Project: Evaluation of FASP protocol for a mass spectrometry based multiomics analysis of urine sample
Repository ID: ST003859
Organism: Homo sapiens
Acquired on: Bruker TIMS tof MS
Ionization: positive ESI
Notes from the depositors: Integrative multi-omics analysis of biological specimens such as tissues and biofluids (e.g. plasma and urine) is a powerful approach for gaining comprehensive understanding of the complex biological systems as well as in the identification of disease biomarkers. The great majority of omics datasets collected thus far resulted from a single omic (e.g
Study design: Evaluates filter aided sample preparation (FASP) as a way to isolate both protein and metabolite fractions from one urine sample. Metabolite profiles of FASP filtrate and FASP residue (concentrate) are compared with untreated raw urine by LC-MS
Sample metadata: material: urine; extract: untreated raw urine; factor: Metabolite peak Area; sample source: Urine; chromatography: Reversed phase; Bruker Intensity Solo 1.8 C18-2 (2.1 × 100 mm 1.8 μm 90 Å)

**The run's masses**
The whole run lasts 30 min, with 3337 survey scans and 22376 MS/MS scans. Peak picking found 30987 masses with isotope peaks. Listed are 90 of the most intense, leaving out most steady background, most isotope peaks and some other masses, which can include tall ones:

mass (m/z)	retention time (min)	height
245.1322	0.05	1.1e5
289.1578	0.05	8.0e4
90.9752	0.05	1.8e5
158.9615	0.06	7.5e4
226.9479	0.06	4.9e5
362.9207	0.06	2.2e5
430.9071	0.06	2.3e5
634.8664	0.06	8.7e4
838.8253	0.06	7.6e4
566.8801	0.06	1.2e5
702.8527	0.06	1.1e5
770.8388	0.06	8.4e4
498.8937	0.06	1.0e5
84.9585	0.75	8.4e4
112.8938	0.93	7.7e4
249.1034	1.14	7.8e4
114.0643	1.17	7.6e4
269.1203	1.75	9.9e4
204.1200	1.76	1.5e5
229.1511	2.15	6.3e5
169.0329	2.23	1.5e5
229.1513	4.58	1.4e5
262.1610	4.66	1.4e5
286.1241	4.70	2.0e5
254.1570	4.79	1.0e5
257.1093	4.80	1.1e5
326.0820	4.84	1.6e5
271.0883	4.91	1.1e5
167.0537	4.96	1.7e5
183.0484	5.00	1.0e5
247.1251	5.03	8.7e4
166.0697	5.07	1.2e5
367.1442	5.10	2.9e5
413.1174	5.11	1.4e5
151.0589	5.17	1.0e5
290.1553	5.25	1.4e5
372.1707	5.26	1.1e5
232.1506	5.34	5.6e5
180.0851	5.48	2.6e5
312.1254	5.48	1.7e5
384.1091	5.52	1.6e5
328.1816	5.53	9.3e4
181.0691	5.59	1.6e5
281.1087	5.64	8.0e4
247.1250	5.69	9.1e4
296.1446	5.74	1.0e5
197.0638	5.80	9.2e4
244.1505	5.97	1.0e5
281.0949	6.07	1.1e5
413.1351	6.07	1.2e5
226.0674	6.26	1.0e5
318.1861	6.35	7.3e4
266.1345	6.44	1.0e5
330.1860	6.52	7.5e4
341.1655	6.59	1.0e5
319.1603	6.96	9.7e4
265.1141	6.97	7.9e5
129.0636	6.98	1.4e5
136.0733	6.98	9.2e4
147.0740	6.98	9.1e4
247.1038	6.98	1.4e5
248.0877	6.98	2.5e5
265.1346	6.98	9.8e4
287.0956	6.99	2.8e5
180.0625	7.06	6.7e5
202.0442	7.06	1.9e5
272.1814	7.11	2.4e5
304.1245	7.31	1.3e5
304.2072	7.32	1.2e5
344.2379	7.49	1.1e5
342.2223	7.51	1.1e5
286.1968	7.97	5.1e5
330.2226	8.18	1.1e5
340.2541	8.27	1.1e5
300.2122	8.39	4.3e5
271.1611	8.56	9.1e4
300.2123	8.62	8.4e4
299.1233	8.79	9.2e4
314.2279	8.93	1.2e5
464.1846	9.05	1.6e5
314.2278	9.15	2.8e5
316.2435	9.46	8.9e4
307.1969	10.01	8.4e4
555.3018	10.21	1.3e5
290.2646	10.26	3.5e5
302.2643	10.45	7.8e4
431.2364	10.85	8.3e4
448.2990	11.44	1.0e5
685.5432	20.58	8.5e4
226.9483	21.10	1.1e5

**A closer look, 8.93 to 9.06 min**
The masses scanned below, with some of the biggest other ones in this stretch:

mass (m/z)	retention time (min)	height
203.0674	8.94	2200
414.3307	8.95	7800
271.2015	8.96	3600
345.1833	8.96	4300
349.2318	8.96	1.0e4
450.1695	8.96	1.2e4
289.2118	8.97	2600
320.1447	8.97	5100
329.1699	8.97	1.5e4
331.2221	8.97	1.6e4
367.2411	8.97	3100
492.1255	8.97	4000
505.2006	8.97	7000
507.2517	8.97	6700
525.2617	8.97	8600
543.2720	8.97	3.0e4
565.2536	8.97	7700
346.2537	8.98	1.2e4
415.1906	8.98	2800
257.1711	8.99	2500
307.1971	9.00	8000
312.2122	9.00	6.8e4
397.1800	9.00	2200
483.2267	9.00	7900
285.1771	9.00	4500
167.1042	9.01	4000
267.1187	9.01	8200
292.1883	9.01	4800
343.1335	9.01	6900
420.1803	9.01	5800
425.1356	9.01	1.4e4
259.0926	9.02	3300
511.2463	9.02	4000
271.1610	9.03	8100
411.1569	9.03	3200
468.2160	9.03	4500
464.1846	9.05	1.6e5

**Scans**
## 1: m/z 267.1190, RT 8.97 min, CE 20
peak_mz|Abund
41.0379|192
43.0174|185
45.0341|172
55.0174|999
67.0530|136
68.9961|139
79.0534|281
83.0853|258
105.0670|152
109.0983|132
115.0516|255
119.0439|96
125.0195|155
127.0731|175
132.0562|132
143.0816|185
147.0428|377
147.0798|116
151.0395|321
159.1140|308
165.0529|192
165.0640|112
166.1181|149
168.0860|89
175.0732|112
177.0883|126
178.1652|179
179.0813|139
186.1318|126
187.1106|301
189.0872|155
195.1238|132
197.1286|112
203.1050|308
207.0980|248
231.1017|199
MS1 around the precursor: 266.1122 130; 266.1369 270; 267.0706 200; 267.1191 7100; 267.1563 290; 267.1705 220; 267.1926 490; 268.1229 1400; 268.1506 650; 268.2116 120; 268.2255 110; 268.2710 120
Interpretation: Composition C14H19O5+; not identified further. This scan alone may not settle the call.
Annotated peaks: 41.0379: C3H5+; 43.0174: C2H3O+; 45.0341: C2H5O+; 55.0174: C3H3O+; 67.0530: C5H7+; 68.9961: C3HO2+; 79.0534: C6H7+; 83.0853: C6H11+; 127.0731: C7H11O2+; 147.0428: C9H7O2+; 147.0798: C10H11O+; 151.0395: C8H7O3+; 165.0529: C9H9O3+; 175.0732: C11H11O2+ (C3H8O3 lost); 177.0883: C11H13O2+ (C3H6O3 lost); 187.1106: C13H15O+ (CH4O4 lost); 203.1050: C13H15O2+ (CH2O2 + H2O lost); 231.1017: C14H15O3+ (2 H2O lost)

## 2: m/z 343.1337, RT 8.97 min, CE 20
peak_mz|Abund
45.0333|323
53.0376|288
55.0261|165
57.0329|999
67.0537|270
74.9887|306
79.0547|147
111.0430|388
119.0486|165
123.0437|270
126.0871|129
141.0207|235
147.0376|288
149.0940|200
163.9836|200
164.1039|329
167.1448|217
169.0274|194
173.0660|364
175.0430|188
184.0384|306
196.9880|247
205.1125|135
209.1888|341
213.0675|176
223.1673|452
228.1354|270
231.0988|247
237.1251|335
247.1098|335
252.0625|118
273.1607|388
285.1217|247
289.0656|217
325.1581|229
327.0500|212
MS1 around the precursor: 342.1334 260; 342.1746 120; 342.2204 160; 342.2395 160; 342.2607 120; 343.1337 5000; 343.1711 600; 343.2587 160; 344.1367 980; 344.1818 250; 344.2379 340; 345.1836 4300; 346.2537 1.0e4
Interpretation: Tentative composition C16H23O8+. This scan alone may not settle the call.

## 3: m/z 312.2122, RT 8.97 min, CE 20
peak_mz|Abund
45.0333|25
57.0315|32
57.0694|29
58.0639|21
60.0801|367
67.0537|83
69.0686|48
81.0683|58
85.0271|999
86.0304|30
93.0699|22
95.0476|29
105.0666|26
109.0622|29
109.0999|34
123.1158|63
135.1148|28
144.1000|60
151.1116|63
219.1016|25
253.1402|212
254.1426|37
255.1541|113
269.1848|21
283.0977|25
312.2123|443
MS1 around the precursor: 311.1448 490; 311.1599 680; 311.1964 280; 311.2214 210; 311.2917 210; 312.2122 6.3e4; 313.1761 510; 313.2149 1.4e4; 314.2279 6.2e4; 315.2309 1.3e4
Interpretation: Tentatively the lipid CAR 10:2 (C17H29NO4, [M+H]+).
Annotated peaks: 60.0801: C3H10N+; 67.0537: C5H7+; 69.0686: C5H9+; 81.0683: C6H9+; 85.0271: C4H5O2+; 123.1158: C9H15+; 144.1000: C7H14NO2+; 151.1116: C10H15O+; 253.1402: C14H21O4+ (C3H9N lost); 312.2123: C17H30NO4+ (precursor)

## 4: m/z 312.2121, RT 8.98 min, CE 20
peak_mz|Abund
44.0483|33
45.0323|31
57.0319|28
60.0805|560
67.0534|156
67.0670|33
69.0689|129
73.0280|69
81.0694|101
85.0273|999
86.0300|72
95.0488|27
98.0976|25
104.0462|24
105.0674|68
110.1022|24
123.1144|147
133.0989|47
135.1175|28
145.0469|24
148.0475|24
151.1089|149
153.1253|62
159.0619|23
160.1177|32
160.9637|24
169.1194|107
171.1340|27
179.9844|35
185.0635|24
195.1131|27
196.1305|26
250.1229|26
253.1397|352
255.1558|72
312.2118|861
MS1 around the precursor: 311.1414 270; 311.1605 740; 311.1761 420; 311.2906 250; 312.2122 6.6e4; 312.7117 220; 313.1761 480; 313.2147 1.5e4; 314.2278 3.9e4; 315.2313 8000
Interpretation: Likely the lipid CAR 10:2 (C17H29NO4, [M+H]+).
Annotated peaks: 60.0805: C3H10N+; 67.0534: C5H7+; 69.0689: C5H9+; 73.0280: C3H5O2+; 81.0694: C6H9+; 85.0273: C4H5O2+; 123.1144: C9H15+; 133.0989: C10H13+; 153.1253: C10H17O+; 253.1397: C14H21O4+ (C3H9N lost); 255.1558: C14H23O4+ (C3H7N lost); 312.2118: C17H30NO4+ (precursor)

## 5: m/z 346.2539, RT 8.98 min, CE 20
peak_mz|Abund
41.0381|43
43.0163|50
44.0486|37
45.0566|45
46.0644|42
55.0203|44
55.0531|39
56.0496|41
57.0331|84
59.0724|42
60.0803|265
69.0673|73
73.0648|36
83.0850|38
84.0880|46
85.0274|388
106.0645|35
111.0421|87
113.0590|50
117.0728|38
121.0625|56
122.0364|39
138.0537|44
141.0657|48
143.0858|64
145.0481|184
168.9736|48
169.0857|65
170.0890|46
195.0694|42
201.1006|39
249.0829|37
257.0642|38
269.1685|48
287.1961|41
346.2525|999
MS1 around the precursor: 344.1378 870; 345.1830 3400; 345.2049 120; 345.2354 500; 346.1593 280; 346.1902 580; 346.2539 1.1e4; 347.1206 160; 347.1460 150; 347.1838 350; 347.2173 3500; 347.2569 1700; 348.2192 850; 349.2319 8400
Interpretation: Tentative composition C18H36NO5+. This scan alone may not settle the call.
Annotated peaks: 41.0381: C3H5+; 43.0163: C2H3O+; 44.0486: C2H6N+; 46.0644: C2H8N+; 55.0531: C4H7+; 56.0496: C3H6N+; 57.0331: C3H5O+; 60.0803: C3H10N+; 73.0648: C4H9O+; 83.0850: C6H11+; 85.0274: C4H5O2+; 106.0645: C7H8N+; 111.0421: C6H7O2+; 113.0590: C6H9O2+; 121.0625: C8H9O+; 138.0537: C7H8NO2+; 143.0858: C11H11+; 145.0481: C6H9O4+; 169.0857: C9H13O3+

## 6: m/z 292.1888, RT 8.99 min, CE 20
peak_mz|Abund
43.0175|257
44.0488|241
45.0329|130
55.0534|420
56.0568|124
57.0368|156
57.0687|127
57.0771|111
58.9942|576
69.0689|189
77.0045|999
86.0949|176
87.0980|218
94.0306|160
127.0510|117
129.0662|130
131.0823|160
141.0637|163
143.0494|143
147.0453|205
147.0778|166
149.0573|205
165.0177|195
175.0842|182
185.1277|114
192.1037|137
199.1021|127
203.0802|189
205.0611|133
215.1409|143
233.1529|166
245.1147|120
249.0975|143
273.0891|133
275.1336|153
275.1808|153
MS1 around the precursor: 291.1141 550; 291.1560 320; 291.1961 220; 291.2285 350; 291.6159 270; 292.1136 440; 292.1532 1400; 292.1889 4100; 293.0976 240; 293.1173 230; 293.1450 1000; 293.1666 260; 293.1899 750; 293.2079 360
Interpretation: Low-mass fragments fit 86.0949 C5H12N+, 69.0689 C5H9+, 57.0687 C4H9+, 55.0534 C4H7+, 45.0329 C2H5O+, 44.0488 C2H6N+, 43.0175 C2H3O+.

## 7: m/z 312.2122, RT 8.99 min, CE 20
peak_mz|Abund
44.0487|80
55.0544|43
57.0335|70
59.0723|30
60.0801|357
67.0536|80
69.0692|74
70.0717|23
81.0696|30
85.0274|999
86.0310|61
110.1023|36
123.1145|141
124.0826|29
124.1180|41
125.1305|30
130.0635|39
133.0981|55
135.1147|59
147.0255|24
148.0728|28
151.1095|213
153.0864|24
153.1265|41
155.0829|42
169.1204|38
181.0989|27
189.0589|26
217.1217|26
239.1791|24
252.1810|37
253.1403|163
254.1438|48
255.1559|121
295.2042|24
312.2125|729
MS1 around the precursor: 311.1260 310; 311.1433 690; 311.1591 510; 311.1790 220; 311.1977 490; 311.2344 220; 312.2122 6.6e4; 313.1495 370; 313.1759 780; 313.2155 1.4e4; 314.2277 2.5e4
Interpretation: Likely the lipid CAR 10:2 (C17H29NO4, [M+H]+).
Annotated peaks: 44.0487: C2H6N+; 55.0544: C4H7+; 57.0335: C3H5O+; 60.0801: C3H10N+; 67.0536: C5H7+; 69.0692: C5H9+; 85.0274: C4H5O2+; 123.1145: C9H15+; 135.1147: C10H15+; 151.1095: C10H15O+; 153.1265: C10H17O+; 155.0829: C12H11+; 253.1403: C14H21O4+ (C3H9N lost); 255.1559: C14H23O4+ (C3H7N lost); 312.2125: C17H30NO4+ (precursor)

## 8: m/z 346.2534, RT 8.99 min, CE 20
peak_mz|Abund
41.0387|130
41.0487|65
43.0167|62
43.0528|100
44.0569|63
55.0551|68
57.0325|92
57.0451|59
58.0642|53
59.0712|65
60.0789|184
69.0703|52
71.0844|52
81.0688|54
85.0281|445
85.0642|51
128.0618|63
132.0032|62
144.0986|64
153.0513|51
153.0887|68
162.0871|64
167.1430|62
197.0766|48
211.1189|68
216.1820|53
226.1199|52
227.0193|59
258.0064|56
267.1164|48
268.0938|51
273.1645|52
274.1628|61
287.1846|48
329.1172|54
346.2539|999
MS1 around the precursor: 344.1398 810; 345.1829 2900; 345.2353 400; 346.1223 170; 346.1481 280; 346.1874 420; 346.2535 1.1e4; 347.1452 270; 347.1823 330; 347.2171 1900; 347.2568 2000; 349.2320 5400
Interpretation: Tentative composition C18H36NO5+. This scan alone may not settle the call.
Annotated peaks: 41.0387: C3H5+; 43.0167: C2H3O+; 43.0528: C3H7+; 55.0551: C4H7+; 57.0325: C3H5O+; 58.0642: C3H8N+; 60.0789: C3H10N+; 69.0703: C5H9+; 71.0844: C5H11+; 81.0688: C6H9+; 85.0281: C4H5O2+; 85.0642: C5H9O+; 153.0887: C9H13O2+; 167.1430: C11H19O+; 274.1628: C13H24NO5+ (C5H12 lost); 287.1846: C15H27O5+ (C3H9N lost); 346.2539: C18H36NO5+ (precursor)

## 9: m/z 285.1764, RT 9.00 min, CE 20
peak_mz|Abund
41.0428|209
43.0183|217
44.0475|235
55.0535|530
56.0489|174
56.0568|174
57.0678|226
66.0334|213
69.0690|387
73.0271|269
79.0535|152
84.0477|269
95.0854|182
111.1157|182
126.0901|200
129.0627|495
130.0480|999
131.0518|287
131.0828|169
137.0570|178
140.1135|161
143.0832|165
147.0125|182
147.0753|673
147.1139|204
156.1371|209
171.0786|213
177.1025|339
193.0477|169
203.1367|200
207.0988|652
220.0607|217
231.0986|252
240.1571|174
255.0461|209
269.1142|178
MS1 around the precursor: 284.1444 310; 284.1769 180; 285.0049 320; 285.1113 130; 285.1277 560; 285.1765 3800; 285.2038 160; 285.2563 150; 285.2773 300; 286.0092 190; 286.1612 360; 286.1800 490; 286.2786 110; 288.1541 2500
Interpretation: Losses from the precursor: CH3NO to 240.1571, C5H7NO3 to 156.1371. Low-mass fragments fit 111.1157 C8H15+, 73.0271 C3H5O2+, 69.0690 C5H9+, 57.0678 C4H9+, 56.0489 C3H6N+, 55.0535 C4H7+, 44.0475 C2H6N+, 43.0183 C2H3O+.

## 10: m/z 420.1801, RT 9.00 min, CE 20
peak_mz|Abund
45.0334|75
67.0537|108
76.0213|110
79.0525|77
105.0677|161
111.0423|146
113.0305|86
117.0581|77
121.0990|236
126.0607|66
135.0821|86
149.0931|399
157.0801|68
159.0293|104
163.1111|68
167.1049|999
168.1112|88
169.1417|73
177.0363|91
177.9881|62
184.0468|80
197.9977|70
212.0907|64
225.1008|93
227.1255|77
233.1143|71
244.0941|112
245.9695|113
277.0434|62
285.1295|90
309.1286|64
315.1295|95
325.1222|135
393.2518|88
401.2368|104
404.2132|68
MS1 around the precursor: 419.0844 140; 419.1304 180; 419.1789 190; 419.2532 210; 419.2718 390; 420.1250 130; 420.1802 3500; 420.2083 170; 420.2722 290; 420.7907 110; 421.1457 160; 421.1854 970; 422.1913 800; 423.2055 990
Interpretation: Tentative composition C18H30NO10+. This scan alone may not settle the call.
Annotated peaks: 45.0334: C2H5O+; 67.0537: C5H7+; 79.0525: C6H7+; 105.0677: C8H9+; 111.0423: C6H7O2+; 121.0990: C9H13+; 159.0293: C6H7O5+; 163.1111: C11H15O+; 167.1049: C10H15O2+; 177.0363: C6H9O6+; 212.0907: C10H14NO4+; 227.1255: C12H19O4+; 285.1295: C14H21O6+; 309.1286: C16H21O6+

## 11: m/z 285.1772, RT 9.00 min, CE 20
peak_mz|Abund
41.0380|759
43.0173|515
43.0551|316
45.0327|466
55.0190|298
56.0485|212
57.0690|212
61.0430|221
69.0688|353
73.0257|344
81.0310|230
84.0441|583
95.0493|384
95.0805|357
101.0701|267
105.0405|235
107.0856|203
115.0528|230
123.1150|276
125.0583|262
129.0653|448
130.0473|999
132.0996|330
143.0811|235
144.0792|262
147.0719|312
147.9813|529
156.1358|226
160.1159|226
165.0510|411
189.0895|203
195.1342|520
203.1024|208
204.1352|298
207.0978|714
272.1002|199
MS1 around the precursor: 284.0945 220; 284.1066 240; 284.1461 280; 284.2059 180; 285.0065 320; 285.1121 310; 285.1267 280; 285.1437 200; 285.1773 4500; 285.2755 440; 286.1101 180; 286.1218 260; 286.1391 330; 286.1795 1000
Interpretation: Losses from the precursor: C5H7NO3 to 156.1358. Low-mass fragments fit 101.0701 C4H9N2O+, 69.0688 C5H9+, 57.0690 C4H9+, 56.0485 C3H6N+, 55.0190 C3H3O+, 45.0327 C2H5O+, 43.0551 C3H7+, 43.0173 C2H3O+, 41.0380 C3H5+.

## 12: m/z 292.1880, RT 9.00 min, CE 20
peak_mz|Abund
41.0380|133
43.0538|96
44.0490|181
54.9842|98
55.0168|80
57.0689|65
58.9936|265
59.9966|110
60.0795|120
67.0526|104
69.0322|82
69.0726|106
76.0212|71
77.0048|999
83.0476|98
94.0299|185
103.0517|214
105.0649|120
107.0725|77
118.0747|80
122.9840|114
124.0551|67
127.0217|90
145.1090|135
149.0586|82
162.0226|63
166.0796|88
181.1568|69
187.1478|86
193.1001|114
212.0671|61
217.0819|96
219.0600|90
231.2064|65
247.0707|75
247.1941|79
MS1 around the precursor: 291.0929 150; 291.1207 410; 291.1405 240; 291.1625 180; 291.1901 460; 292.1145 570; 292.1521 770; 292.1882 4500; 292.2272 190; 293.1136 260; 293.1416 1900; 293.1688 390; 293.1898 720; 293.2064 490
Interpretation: Low-mass fragments fit 60.0795 C3H10N+, 57.0689 C4H9+, 55.0168 C3H3O+, 44.0490 C2H6N+, 43.0538 C3H7+, 41.0380 C3H5+.

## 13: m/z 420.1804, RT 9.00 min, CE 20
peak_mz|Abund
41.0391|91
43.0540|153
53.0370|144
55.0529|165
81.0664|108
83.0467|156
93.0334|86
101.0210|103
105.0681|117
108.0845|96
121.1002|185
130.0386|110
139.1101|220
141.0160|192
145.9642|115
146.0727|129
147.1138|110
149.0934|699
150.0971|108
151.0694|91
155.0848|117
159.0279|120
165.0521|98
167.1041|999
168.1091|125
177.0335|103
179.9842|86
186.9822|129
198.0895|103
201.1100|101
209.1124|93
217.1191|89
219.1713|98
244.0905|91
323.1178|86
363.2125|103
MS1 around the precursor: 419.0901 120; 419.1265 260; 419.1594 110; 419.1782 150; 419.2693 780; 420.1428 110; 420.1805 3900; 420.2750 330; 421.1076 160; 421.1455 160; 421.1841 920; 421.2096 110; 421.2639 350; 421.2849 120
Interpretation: Tentative composition C18H30NO10+. This scan alone may not settle the call.
Annotated peaks: 41.0391: C3H5+; 43.0540: C3H7+; 53.0370: C4H5+; 55.0529: C4H7+; 93.0334: C6H5O+; 101.0210: C4H5O3+; 105.0681: C8H9+; 121.1002: C9H13+; 139.1101: C9H15O+; 141.0160: C6H5O4+; 149.0934: C10H13O+; 155.0848: C12H11+; 159.0279: C6H7O5+; 165.0521: C9H9O3+; 167.1041: C10H15O2+; 198.0895: C13H12NO+; 201.1100: C10H17O4+; 217.1191: C14H17O2+; 219.1713: C15H23O+

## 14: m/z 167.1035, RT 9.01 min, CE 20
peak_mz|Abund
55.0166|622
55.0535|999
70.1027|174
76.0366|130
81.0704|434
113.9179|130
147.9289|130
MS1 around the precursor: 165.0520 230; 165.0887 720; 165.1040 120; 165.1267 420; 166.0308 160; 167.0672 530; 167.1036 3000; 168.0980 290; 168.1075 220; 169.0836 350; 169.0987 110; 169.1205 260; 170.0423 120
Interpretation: Elutes with scan 10, which has this ion among its fragments, so it may be a piece broken off in the ion source. Without that clue: Tentative composition C10H15O2+. This scan alone may not settle the call.
Annotated peaks: 55.0166: C3H3O+; 55.0535: C4H7+; 81.0704: C6H9+ (C4H6O2 lost)

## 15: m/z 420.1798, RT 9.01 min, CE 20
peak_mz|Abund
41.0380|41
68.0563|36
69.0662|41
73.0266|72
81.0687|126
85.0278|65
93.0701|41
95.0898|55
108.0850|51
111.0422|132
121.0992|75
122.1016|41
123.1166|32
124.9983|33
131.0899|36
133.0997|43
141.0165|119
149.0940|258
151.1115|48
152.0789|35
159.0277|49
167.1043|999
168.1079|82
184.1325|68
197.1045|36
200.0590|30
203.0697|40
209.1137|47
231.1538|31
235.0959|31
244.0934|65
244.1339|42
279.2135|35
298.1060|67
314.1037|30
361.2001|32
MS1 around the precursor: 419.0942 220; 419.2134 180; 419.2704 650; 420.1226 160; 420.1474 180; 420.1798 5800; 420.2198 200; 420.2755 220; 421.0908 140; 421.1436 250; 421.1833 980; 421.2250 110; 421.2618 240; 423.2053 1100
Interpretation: Tentative composition C18H30NO10+. This scan alone may not settle the call.
Annotated peaks: 41.0380: C3H5+; 73.0266: C3H5O2+; 81.0687: C6H9+; 85.0278: C4H5O2+; 93.0701: C7H9+; 111.0422: C6H7O2+; 121.0992: C9H13+; 133.0997: C10H13+; 141.0165: C6H5O4+; 149.0940: C10H13O+; 151.1115: C10H15O+; 159.0277: C6H7O5+; 167.1043: C10H15O2+; 184.1325: C10H18NO2+; 209.1137: C12H17O3+; 244.1339: C15H18NO2+

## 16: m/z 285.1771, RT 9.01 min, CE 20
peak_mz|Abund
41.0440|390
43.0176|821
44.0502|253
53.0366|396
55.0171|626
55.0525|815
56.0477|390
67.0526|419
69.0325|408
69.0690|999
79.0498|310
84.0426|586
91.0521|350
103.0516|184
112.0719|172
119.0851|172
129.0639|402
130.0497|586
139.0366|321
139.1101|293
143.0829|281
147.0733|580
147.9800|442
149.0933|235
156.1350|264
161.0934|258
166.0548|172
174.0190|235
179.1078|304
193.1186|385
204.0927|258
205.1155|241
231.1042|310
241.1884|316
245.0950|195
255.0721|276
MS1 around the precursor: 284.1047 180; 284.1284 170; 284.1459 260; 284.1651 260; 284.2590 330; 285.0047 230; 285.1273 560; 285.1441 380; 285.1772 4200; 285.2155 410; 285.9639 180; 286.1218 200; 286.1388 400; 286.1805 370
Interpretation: Losses from the precursor: CO2 to 241.1884, C5H7NO3 to 156.1350. Low-mass fragments fit 69.0690 C5H9+, 56.0477 C3H6N+, 55.0525 C4H7+, 55.0171 C3H3O+, 44.0502 C2H6N+, 43.0176 C2H3O+. Ranked ion formulas (unconfirmed): C14H25N2O4+, score 0.10.

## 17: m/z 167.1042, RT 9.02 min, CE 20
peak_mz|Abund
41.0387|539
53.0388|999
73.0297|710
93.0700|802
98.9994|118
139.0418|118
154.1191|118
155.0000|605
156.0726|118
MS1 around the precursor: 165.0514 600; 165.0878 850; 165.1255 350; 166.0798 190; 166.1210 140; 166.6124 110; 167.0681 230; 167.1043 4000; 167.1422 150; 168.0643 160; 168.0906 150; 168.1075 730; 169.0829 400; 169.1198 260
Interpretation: Appears at about the same time as scan 10, which has this ion among its fragments, so it may be a piece broken off in the ion source. Going by this scan only: Composition C10H15O2+; not identified further. This scan alone may not settle the call.
Annotated peaks: 41.0387: C3H5+; 53.0388: C4H5+; 73.0297: C3H5O2+ (C7H10 lost); 93.0700: C7H9+ (C3H6O2 lost)

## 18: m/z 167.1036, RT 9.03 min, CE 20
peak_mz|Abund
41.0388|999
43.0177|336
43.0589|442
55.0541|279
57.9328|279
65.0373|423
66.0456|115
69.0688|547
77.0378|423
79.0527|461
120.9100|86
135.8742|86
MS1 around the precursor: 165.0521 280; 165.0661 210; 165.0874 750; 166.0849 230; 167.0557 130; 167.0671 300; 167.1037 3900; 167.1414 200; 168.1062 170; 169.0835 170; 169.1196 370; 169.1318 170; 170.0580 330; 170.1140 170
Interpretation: Comes out with scan 10, which has this ion among its fragments, so it may be a piece broken off in the ion source. From this scan alone: Tentative composition C10H15O2+. This scan alone may not settle the call.
Annotated peaks: 41.0388: C3H5+; 43.0177: C2H3O+; 55.0541: C4H7+; 65.0373: C5H5+; 69.0688: C5H9+ (C5H6O2 lost); 77.0378: C6H5+ (C4H10O2 lost); 79.0527: C6H7+ (C4H8O2 lost)

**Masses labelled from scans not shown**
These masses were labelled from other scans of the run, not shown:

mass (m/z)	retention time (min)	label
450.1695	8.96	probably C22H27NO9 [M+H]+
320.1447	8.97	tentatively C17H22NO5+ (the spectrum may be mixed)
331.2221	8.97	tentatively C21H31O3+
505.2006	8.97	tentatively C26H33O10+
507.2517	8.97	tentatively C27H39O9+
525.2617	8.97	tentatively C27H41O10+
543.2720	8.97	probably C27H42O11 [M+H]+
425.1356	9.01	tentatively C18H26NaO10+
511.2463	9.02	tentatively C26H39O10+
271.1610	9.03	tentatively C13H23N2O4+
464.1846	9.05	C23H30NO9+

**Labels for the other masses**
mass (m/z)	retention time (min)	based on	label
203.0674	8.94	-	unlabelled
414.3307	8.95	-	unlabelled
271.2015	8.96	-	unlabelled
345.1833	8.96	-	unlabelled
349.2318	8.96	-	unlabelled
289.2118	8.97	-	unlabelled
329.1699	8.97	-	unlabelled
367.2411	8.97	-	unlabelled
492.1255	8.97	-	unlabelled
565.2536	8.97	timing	probably [M+Na]+ of the molecule that gives 543.2720 (C27H42O11)
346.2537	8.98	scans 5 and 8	tentatively C18H36NO5+
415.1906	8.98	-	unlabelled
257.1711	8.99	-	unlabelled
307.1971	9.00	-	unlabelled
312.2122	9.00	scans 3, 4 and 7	likely CAR 10:2, C17H29NO4 [M+H]+
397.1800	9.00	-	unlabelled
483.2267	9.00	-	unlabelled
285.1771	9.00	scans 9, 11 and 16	unlabelled
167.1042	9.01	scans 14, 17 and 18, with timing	C10H15O2+, probably an in-source fragment of the molecule that gives 420.1803 (tentatively C18H30NO10+)
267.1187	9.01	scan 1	probably C14H19O5+
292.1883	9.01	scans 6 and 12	unlabelled
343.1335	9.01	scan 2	tentatively C16H23O8+
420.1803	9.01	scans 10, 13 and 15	tentatively C18H30NO10+
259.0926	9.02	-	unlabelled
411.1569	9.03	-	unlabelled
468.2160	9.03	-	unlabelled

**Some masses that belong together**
- At 8.97 min, 2 masses probably come from one molecule, C27H42O11: 543.2720 [M+H]+ and 565.2536 [M+Na]+.